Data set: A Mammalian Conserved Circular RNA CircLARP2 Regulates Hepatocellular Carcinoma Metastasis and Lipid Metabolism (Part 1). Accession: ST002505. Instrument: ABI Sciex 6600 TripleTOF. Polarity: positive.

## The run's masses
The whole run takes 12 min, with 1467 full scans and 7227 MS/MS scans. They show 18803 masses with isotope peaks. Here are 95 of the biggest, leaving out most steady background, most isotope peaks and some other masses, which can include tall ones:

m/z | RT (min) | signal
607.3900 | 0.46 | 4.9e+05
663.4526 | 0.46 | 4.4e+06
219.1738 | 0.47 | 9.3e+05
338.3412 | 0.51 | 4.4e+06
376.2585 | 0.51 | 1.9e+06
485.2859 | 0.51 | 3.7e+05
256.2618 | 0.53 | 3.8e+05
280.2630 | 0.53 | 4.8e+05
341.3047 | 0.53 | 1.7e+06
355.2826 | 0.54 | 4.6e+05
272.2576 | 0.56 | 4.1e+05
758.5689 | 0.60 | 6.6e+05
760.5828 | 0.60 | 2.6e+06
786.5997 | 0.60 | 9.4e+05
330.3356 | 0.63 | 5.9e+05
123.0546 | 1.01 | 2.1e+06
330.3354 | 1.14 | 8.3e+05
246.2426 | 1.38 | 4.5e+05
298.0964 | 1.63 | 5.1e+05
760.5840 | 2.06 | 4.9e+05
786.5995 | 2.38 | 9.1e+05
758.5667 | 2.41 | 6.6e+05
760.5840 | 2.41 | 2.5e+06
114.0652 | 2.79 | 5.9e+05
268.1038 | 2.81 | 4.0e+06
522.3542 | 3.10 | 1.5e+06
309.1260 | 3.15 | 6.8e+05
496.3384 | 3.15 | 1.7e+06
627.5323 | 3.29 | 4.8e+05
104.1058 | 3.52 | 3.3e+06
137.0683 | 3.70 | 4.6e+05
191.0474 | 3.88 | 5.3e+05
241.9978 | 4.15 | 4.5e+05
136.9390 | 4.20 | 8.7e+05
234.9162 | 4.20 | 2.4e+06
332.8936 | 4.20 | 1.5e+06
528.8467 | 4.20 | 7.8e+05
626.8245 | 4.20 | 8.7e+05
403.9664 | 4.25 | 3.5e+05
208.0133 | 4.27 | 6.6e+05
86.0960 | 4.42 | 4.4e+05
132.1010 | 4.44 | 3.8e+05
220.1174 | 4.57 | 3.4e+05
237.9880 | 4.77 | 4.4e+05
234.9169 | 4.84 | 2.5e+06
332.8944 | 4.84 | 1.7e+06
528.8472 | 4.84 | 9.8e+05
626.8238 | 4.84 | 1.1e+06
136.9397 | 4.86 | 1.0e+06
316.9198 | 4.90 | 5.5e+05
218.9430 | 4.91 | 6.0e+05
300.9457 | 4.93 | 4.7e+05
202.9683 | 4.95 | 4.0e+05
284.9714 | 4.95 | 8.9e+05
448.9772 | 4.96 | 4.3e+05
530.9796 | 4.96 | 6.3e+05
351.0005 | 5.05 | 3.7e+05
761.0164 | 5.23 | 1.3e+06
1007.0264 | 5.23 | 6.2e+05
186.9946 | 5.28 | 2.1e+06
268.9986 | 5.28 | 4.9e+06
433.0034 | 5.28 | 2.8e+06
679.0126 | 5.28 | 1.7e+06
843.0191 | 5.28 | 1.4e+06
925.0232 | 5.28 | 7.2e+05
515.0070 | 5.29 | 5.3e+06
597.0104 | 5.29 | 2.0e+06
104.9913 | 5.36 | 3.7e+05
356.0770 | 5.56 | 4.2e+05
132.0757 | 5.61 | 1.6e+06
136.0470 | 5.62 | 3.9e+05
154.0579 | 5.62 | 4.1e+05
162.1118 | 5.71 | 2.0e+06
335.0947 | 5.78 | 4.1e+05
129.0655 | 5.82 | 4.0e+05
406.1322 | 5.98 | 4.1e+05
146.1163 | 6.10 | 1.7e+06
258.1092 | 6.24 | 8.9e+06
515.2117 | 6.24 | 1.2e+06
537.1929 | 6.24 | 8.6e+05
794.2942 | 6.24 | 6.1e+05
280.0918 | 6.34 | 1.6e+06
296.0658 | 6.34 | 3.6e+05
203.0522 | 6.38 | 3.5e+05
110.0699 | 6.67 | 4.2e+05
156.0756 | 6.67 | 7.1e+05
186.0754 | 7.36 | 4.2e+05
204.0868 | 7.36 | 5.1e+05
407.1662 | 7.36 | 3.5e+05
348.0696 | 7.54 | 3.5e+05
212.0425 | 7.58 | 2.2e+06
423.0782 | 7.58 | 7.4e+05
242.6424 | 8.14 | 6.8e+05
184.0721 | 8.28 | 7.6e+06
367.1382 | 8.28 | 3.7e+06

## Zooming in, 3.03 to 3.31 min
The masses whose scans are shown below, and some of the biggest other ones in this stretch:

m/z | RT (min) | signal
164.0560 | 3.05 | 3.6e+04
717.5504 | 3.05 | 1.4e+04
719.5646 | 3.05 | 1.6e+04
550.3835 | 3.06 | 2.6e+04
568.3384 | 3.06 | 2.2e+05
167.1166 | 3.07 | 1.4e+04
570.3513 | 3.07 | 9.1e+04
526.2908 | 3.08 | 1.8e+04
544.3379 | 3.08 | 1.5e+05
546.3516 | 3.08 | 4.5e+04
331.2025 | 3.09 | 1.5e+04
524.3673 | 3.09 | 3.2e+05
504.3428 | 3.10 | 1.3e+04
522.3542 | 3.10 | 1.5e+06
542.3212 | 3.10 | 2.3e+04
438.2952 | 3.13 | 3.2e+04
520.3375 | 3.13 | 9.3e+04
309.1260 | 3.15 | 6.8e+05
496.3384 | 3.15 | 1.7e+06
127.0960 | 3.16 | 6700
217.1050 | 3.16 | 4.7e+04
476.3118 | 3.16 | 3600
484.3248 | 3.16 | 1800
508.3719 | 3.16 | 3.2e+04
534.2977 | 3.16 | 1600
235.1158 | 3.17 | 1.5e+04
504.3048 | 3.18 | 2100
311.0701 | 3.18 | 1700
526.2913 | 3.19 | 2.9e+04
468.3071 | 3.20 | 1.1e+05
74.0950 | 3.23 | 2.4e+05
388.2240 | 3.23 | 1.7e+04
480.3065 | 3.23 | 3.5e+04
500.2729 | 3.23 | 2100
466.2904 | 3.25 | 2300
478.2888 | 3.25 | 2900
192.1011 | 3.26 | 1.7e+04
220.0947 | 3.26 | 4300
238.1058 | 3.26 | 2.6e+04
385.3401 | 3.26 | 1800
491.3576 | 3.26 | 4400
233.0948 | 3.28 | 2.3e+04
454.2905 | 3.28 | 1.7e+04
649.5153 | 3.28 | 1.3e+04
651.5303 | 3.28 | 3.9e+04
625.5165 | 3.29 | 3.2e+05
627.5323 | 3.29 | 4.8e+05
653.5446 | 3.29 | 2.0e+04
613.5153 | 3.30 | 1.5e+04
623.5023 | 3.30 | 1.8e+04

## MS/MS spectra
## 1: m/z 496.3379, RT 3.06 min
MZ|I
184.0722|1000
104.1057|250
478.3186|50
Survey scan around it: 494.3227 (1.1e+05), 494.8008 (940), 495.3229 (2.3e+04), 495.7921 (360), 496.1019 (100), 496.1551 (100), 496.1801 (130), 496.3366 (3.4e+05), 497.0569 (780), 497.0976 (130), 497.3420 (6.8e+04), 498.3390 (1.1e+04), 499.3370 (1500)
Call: LPC 16:0, C24H50NO7P, [M+H]+; lysophosphatidylcholine by its class-specific fragments.
Peak assignments: 104.1057: C5H14NO+ | 184.0722: C5H15NO4P+

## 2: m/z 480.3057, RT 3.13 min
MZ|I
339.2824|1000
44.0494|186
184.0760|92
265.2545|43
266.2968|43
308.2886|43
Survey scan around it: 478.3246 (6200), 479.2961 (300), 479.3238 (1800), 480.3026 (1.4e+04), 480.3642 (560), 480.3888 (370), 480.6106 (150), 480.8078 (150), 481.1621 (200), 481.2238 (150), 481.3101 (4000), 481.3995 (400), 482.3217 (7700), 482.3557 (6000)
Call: Composition C23H47NO7P+; not identified further.
Peak assignments: 44.0494: C2H6N+ | 184.0760: C12H10NO+

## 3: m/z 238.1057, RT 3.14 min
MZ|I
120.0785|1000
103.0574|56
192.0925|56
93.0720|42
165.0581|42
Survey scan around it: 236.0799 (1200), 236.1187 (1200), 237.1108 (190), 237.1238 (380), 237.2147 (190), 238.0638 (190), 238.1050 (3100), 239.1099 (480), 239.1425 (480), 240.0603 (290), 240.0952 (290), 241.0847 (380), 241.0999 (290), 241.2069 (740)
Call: Composition C12H16NO4+; not identified further. A better scan would help confirm this.

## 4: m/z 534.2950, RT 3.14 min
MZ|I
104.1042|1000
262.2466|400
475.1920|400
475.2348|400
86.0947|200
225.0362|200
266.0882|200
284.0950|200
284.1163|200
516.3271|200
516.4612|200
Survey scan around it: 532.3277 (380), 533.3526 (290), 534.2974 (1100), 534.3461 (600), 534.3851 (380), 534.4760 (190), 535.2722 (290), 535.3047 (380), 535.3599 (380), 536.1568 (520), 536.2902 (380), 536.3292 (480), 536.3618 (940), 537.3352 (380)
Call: Comes out with scan 1, and together they fit one molecule, C24H50NO7P, as [M+H]+ there and [M+K]+ here. So this ion is probably C24H50KNO7P+.

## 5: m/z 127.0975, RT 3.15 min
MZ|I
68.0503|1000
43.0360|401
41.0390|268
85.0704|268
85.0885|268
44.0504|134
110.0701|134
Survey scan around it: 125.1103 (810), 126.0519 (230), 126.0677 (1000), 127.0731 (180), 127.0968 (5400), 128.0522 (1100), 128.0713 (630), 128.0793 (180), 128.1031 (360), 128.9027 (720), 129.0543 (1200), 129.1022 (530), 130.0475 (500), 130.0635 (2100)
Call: Ion C5H11N4+, likely [M+H]+ of C5H10N4; structure open. A better scan would help confirm this.
Ranked candidates for C5H10N4 [M+H]+: 0.36 2-(3-cyanopropyl)guanidine, N#CCCCN=C(N)N | 0.64 none of these
Peak assignments: 41.0390: C3H5+ | 44.0504: C2H6N+ | 68.0503: C4H6N+ | 110.0701: C5H8N3+

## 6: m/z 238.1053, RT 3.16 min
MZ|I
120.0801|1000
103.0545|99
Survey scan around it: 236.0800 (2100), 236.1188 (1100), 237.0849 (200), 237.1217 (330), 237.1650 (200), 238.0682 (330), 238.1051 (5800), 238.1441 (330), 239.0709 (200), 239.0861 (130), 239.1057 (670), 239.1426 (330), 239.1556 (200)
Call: Ion C12H16NO4+, likely [M+H]+ of C12H15NO4; structure open. Class: Carboxylic acids and derivatives.
Peak assignments: 103.0545: C8H7+ | 120.0801: C8H10N+

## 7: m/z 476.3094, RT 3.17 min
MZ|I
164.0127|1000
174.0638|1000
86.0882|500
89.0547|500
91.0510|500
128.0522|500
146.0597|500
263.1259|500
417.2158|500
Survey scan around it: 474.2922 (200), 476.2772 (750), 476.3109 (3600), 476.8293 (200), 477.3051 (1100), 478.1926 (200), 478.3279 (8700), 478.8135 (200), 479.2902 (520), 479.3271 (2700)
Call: Best ion formula, uncertain: C26H42N3O5+.
Ranked candidates for C26H41N3O5 [M+H]+: 0.50 CC(C)CC(C=O)NC(=O)C(CC(C)C)NC(=O)C(CC(C)C)NC(=O)OCc1ccccc1 | 0.50 none of these
Peak assignments: 91.0510: C2H7N2O2+ | 146.0597: C9H8NO+

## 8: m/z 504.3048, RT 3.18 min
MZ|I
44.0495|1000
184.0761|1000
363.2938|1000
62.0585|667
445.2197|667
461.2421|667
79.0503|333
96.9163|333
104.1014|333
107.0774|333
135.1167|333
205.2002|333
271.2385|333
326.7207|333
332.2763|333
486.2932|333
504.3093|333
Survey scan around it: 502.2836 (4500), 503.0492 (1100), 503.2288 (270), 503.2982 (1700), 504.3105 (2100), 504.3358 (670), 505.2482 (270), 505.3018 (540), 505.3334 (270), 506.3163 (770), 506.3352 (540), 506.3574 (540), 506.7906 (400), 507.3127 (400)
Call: Ion C25H47NO7P+, likely [M+H]+ of C25H46NO7P; structure open. Much of the strong signal is not assigned to this ion.

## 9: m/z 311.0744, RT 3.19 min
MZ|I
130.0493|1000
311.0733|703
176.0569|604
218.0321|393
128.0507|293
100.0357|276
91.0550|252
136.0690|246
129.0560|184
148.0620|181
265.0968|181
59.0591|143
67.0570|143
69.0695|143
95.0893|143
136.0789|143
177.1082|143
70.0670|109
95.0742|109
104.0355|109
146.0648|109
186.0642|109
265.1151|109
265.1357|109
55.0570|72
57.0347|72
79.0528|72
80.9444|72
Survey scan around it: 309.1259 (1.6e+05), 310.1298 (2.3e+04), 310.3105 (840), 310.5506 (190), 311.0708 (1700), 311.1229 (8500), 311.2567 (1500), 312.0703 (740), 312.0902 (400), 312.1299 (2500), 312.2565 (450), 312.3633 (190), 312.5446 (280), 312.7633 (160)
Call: Small ions: 130.0493 C5H8NO3+, 91.0550 C7H7+, 69.0695 C5H9+, 59.0591 C2H7N2+, 57.0347 C3H5O+. Commonly read as 91.0550 (benzyl or tropylium), though other structures fit.

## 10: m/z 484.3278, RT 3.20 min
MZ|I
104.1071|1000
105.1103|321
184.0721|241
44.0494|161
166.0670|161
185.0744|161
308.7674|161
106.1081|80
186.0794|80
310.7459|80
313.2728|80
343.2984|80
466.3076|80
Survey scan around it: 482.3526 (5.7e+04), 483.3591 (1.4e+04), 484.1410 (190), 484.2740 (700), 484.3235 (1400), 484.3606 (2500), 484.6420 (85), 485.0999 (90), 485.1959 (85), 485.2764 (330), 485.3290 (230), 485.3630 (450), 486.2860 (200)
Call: Small ions: 104.1071 C5H14NO+, 44.0494 C2H6N+. Commonly read as 104.1071 (choline), though other structures fit. The spectrum may be mixed.

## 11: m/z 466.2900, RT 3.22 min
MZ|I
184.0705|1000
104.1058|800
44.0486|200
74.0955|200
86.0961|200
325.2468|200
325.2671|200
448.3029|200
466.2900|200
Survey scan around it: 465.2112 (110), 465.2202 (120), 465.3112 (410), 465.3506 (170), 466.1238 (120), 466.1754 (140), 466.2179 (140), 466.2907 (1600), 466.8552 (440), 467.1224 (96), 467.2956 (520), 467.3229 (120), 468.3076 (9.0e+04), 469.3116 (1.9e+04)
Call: Composition C22H45NO7P+; not identified further.
Peak assignments: 44.0486: C2H6N+ | 74.0955: C4H12N+ | 86.0961: C5H12N+ | 104.1058: C5H14NO+ | 466.2900: C22H45NO7P+ precursor

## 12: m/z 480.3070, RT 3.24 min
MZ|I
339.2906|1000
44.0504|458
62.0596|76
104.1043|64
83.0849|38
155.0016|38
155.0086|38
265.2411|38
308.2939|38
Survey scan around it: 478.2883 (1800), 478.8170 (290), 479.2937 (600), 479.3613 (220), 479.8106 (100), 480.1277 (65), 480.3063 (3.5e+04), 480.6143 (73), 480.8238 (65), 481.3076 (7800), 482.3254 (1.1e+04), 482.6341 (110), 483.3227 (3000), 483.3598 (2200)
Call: LPE 18:1, C23H46NO7P, [M+H]+; lysophosphatidylethanolamine by its class-specific fragments.
Peak assignments: 44.0504: C2H6N+ | 62.0596: C2H8NO+ | 339.2906: C21H39O3+

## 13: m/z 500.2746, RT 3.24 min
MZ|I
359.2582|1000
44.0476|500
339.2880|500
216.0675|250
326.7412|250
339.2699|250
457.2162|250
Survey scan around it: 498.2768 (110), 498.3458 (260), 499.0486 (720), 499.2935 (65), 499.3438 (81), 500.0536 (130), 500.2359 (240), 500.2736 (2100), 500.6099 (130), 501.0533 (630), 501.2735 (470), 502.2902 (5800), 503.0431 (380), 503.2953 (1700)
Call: LPE 20:5, C25H42NO7P, [M+H]+; lysophosphatidylethanolamine by its class-specific fragments.
Peak assignments: 339.2699: C24H35O+ | 339.2880: C21H39O3+ | 359.2582: C23H35O3+

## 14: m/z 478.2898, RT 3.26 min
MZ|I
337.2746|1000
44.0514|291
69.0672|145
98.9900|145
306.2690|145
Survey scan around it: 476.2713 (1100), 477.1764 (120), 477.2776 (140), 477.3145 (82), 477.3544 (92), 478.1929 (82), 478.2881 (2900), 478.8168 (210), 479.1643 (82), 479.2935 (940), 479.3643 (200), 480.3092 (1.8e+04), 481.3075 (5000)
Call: Fragments are those of a lysophosphatidylethanolamine. Mass fits LPE 18:2, C23H44NO7P, as [M+H]+.
Peak assignments: 337.2746: C21H37O3+

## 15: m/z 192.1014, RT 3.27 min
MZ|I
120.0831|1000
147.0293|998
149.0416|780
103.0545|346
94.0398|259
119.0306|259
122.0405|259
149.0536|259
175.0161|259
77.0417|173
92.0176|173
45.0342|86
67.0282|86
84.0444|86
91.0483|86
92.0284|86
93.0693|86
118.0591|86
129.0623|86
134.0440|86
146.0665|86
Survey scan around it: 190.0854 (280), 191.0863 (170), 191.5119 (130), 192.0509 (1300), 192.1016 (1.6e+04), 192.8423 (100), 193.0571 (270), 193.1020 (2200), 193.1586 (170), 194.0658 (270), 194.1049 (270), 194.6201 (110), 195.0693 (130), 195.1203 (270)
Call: Best ion formula, uncertain: C11H14NO2+. Much of the strong signal is not assigned to this ion.

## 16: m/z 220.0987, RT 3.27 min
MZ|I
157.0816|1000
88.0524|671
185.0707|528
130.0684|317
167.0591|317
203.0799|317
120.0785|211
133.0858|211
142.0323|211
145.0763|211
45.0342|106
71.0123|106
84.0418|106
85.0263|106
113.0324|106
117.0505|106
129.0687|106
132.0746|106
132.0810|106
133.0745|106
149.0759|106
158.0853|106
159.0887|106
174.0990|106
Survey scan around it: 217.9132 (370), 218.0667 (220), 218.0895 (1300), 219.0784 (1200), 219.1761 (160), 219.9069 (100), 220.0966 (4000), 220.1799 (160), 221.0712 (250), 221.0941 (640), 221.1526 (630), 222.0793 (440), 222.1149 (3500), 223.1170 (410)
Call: Small ions: 132.0810 C9H10N+, 71.0123 C3H3O2+, 45.0342 C2H5O+.

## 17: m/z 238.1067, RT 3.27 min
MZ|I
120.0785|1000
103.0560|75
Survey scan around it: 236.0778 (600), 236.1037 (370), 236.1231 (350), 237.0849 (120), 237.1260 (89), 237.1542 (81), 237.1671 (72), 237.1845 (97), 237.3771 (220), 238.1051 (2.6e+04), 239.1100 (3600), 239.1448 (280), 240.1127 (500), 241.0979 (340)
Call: Composition C12H16NO4+; not identified further.

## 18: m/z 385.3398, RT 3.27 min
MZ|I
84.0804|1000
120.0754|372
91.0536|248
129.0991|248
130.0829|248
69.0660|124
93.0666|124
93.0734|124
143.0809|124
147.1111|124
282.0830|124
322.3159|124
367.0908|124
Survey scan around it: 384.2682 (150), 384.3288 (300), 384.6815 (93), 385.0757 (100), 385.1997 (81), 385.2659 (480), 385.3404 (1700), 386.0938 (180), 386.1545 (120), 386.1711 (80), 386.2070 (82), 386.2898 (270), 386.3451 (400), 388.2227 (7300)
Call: Best ion formula, uncertain: C22H45N2O3+.

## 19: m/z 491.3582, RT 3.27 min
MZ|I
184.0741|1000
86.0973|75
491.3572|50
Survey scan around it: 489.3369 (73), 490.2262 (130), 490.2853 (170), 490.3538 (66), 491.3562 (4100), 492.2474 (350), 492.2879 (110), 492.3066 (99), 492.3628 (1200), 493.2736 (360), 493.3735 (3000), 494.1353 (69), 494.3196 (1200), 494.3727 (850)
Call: Likely the lipid SM 20:0;O2 (C25H53N2O6P, [M+H-H2O]+).
Peak assignments: 86.0973: C5H12N+ | 491.3572: C25H52N2O5P+ precursor

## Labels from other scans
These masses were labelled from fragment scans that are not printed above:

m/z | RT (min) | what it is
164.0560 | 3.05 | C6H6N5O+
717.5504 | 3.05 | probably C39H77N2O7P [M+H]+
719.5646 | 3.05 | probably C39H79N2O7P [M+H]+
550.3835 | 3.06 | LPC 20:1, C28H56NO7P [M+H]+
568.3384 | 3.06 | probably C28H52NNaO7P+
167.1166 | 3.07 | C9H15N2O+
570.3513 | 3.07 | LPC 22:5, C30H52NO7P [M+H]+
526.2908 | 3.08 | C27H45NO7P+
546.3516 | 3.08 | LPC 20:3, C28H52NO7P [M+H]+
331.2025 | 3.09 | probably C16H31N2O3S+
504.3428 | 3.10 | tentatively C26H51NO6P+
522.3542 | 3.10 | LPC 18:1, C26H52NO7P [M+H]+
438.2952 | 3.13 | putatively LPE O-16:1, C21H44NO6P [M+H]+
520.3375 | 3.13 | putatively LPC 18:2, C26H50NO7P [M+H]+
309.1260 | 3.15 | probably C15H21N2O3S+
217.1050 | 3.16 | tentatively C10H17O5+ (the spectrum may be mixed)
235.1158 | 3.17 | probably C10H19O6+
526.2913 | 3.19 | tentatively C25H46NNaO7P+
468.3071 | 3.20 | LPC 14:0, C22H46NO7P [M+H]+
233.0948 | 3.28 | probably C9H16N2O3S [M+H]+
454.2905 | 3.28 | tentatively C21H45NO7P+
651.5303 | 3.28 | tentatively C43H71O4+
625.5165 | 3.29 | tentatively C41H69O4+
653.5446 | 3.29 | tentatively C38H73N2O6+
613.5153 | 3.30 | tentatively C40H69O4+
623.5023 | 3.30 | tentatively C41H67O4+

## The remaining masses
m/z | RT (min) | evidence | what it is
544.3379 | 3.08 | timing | probably [M+Na]+ of the molecule that gives 522.3542 (LPC 18:1)
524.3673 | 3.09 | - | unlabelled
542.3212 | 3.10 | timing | probably [M+Na]+ of the molecule that gives 520.3375 (putatively LPC 18:2)
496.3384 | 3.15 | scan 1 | LPC 16:0, C24H50NO7P [M+H]+
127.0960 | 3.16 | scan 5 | probably C5H10N4 [M+H]+
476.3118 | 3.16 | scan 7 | tentatively C26H42N3O5+
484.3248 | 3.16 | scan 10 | unlabelled
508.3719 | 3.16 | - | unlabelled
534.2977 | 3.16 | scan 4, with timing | probably [M+K]+ of the molecule that gives 496.3384 (LPC 16:0)
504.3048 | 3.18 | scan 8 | probably C25H46NO7P [M+H]+ (the spectrum may be mixed)
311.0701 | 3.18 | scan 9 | unlabelled
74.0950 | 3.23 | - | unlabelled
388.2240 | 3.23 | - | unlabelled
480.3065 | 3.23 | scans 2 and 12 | LPE 18:1, C23H46NO7P [M+H]+
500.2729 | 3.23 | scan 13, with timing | LPE 20:5, C25H42NO7P [M+H]+, though it may just be [M+Na]+ of the molecule that gives 478.2888 (LPE 18:2)
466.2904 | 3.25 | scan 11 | C22H45NO7P+
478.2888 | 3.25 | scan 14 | LPE 18:2, C23H44NO7P [M+H]+
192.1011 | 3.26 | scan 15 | tentatively C11H14NO2+ (the spectrum may be mixed)
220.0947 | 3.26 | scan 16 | unlabelled
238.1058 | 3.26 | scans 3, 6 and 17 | probably C12H15NO4 [M+H]+
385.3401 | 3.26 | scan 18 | tentatively C22H45N2O3+
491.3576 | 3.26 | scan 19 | likely SM 20:0;O2, C25H53N2O6P [M+H-H2O]+
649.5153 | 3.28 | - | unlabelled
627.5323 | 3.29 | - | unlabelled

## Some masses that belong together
- At 3.10 min, 2 masses probably come from one molecule, LPC 18:1 (C26H52NO7P): 522.3542 [M+H]+ and 544.3379 [M+Na]+.
- At 3.13 min, 2 masses probably come from one molecule, putatively LPC 18:2 (C26H50NO7P): 520.3375 [M+H]+ and 542.3212 [M+Na]+.
- At 3.15 min, 2 masses probably come from one molecule, LPC 16:0 (C24H50NO7P): 496.3384 [M+H]+ and 534.2977 [M+K]+.